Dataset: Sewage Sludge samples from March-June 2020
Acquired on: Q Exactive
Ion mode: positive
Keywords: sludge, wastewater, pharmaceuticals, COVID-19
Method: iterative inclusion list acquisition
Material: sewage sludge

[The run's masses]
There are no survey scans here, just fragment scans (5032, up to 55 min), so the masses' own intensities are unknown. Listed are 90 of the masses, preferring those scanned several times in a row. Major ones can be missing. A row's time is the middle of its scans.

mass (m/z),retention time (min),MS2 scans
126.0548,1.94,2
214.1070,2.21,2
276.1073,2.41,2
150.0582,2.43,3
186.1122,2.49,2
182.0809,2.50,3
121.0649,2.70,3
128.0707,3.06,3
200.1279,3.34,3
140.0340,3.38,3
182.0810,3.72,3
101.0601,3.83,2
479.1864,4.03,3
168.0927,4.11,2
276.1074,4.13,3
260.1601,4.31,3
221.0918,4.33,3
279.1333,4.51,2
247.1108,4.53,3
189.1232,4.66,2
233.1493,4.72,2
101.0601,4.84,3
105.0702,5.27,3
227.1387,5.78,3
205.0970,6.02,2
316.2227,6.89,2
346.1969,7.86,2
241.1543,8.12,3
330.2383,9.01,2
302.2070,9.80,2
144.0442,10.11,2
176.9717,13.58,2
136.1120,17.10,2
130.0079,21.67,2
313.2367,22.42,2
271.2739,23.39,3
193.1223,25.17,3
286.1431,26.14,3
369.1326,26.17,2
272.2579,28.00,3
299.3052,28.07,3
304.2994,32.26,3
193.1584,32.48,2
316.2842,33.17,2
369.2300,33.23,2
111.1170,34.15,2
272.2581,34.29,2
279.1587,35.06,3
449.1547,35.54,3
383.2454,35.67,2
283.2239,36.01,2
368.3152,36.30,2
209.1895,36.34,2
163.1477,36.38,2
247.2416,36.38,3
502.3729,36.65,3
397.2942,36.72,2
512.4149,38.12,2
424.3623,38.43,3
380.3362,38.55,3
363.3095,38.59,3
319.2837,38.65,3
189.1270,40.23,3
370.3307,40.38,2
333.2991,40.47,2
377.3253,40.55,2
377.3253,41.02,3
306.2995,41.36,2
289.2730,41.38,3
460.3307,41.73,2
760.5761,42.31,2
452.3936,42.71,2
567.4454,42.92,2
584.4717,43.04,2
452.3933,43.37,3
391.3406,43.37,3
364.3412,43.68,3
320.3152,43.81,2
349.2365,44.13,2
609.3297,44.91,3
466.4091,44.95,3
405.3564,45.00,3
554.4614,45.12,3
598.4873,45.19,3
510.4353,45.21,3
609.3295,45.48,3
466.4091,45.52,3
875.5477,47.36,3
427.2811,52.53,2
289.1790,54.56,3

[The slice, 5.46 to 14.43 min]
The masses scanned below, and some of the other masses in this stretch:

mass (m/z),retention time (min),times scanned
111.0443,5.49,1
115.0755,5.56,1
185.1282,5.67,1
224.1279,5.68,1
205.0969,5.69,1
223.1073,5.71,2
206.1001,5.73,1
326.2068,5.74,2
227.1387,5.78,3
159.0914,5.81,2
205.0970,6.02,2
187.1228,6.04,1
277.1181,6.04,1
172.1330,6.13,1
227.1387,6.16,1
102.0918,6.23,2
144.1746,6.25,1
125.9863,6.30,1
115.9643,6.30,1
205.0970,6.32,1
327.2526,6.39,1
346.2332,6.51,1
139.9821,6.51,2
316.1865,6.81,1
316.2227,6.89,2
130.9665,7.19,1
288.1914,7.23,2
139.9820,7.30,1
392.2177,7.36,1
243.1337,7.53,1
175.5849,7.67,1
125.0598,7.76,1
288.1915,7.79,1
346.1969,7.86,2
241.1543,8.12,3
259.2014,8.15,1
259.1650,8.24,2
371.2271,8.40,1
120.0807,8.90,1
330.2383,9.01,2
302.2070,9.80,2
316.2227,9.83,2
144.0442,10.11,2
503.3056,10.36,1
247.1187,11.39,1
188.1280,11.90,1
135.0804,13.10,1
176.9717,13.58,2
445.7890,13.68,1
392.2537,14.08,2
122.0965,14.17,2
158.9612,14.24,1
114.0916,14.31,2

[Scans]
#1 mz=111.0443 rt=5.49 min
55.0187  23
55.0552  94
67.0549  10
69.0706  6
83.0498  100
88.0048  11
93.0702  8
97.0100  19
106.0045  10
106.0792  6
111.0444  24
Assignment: Neutral losses: CO to 83.0498. Fragments with one fitting formula: 83.0498 C5H7O+. No confident formula. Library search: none.

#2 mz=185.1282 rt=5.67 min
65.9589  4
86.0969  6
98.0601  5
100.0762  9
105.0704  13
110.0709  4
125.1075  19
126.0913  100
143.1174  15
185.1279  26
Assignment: Neutral losses: C2H2O to 143.1174, C2H4O2 to 125.1075. Likely N-[3-(2-oxopyrrolidin-1-yl)propyl]acetamide, CC(=O)NCCCN1CCCC1=O (C9H16N2O2, [M+H]+). Likely class: Pyrrolidines.
Chance of each structure for C9H16N2O2 [M+H]+:
- 75% N-[3-(2-oxopyrrolidin-1-yl)propyl]acetamide, CC(=O)NCCCN1CCCC1=O
- 25% other

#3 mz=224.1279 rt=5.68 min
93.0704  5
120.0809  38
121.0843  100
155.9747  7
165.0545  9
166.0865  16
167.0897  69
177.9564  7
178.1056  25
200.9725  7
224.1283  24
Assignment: Tentative composition C12H18NO3+. The call may need more than this one scan. Much of the strong signal is not assigned to this ion.

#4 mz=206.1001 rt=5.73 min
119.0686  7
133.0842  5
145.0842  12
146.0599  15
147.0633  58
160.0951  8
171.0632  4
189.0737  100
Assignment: Neutral losses: NH3 to 189.0737. Ion formula C11H13N2O2+; adduct and structure open. The selected precursor is its M+1 isotope peak.

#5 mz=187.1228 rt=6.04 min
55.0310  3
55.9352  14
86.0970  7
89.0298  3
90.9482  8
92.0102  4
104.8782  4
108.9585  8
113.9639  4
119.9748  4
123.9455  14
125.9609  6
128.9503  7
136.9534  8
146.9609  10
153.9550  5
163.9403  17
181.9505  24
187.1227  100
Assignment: Ion formula C12H15N2+; adduct and structure open. A better scan would help confirm this.

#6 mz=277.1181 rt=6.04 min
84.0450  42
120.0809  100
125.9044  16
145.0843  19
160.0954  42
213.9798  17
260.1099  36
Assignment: Tentative composition C14H17N2O4+. Likely class: Carboxylic acids and derivatives.

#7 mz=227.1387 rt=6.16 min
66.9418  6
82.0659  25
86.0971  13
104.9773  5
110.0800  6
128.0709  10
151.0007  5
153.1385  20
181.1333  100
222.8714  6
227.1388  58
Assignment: Neutral losses: CH2O2 to 181.1333, C2H2O3 to 153.1385. Likely formula C11H18N2O3 ([M+H]+, ion C11H19N2O3+). Likely class: Carboxylic acids and derivatives.
Chance of each structure for C11H18N2O3 [M+H]+:
- 18% CC(C)C(NC(=O)C1CCCC=N1)C(=O)O (in silico)
- 82% other

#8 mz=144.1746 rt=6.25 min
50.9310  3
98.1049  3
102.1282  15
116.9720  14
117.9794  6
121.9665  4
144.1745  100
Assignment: Neutral losses: C3H6 to 102.1282. [M+H]+ of C9H21N; best candidate, uncertain: Tripropylamine, CCCN(CCC)CCC.

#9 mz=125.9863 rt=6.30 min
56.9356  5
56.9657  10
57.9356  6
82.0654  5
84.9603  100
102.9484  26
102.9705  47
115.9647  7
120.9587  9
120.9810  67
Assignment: Likely inorganic or metal-containing ion.

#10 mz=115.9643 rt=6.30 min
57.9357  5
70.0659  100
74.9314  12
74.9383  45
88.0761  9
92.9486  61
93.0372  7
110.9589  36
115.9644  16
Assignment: Likely inorganic or metal-containing ion.

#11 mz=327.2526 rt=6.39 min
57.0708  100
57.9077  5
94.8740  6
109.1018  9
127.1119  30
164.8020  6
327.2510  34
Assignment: Tentative composition C19H35O4+.

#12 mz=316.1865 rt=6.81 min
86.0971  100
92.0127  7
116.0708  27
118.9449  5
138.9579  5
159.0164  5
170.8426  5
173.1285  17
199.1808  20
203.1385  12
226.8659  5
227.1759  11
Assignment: Likely formula C14H25N3O5 ([M+H]+, ion C14H26N3O5+). Likely class: Carboxylic acids and derivatives.
Chance of each structure for C14H25N3O5 [M+H]+:
- 17% Ser-Ile-Pro, CCC(C)C(NC(=O)C(N)CO)C(=O)N1CCCC1C(=O)O
- 5% Ser-Leu-Pro, CC(C)CC(NC(=O)C(N)CO)C(=O)N1CCCC1C(=O)O
- 5% Ile-Ser-Pro, CCC(C)C(N)C(=O)NC(CO)C(=O)N1CCCC1C(=O)O
- 73% other

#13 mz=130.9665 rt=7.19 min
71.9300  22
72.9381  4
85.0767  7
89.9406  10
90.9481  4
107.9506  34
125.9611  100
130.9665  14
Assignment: Likely inorganic or metal-containing ion.

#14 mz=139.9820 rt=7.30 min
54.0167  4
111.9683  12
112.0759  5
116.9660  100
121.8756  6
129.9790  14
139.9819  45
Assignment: Likely inorganic or metal-containing ion.

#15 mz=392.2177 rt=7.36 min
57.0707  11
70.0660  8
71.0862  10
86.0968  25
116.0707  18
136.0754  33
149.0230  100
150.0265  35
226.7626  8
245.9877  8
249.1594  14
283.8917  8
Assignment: [M+H]+ of C20H29N3O5; a weak lead is Leu-Tyr-Pro, CC(C)CC(N)C(=O)NC(Cc1ccc(O)cc1)C(=O)N1CCCC1C(=O)O or something close to it. Likely class: Carboxylic acids and derivatives.

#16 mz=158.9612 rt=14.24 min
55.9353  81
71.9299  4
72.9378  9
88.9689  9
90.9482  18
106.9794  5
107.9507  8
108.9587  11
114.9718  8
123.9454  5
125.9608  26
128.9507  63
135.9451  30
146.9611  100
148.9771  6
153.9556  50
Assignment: Likely inorganic or metal-containing ion.

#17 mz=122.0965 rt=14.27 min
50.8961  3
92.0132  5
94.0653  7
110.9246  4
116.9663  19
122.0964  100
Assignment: Neutral losses: C2H4 to 94.0653. Tentative composition C8H12N+. A better scan would help confirm this.

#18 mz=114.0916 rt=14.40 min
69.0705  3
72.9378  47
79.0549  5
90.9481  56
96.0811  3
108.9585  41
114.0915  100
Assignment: Tentative composition C6H12NO+. Much of the strong signal is not assigned to this ion.

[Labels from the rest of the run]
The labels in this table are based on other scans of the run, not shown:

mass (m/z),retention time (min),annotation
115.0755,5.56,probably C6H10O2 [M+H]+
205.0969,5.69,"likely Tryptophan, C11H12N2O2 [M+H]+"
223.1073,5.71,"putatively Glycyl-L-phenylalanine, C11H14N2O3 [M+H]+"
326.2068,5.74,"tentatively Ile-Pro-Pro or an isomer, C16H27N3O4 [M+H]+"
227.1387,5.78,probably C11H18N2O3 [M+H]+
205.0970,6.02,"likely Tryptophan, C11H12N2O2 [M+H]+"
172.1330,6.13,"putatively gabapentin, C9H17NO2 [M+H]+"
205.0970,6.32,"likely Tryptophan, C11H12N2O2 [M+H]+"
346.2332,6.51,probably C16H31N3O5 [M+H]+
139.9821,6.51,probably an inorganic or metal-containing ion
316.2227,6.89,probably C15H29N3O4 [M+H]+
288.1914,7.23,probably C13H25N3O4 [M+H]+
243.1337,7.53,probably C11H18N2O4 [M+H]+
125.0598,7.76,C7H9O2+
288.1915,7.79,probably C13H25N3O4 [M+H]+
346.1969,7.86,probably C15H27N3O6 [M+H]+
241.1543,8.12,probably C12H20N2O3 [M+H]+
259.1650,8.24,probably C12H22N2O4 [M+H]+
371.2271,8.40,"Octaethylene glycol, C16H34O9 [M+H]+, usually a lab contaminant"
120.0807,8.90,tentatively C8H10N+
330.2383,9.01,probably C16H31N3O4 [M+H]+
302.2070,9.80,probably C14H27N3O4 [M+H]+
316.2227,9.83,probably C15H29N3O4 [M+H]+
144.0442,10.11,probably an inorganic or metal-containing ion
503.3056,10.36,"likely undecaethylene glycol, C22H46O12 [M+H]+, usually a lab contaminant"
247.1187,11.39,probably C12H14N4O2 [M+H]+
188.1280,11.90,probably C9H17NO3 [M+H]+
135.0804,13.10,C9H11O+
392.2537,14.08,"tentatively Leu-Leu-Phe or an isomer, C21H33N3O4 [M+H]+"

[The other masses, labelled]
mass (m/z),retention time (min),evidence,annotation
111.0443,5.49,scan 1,unassigned
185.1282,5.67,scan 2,"likely N-[3-(2-oxopyrrolidin-1-yl)propyl]acetamide, C9H16N2O2 [M+H]+"
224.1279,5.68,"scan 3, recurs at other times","tentatively C12H18NO3+ (the spectrum may be mixed) (perhaps background, or a peak's tail)"
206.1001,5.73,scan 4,perhaps an isotope peak of C11H13N2O2+
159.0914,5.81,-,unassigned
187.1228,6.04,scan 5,probably C12H15N2+
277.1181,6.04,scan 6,tentatively C14H17N2O4+
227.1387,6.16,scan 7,probably C11H18N2O3 [M+H]+
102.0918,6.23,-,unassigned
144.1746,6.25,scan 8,"tentatively Tripropylamine, C9H21N [M+H]+, usually a lab contaminant"
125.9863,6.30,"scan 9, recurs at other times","probably an inorganic or metal-containing ion (perhaps background, or a peak's tail)"
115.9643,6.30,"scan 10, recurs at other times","probably an inorganic or metal-containing ion (perhaps background, or a peak's tail)"
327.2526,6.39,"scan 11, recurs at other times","tentatively C19H35O4+ (perhaps background, or a peak's tail)"
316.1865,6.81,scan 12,probably C14H25N3O5 [M+H]+
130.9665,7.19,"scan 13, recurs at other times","probably an inorganic or metal-containing ion (perhaps background, or a peak's tail)"
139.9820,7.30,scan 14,probably an inorganic or metal-containing ion
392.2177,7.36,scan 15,"tentatively Leu-Tyr-Pro or an isomer, C20H29N3O5 [M+H]+"
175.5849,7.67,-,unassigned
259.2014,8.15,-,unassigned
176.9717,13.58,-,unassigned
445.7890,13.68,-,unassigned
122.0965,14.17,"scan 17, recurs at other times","tentatively C8H12N+ (perhaps background, or a peak's tail)"
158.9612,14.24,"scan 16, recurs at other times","probably an inorganic or metal-containing ion (perhaps background, or a peak's tail)"
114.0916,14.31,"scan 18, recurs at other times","tentatively C6H12NO+ (the spectrum may be mixed) (perhaps background, or a peak's tail)"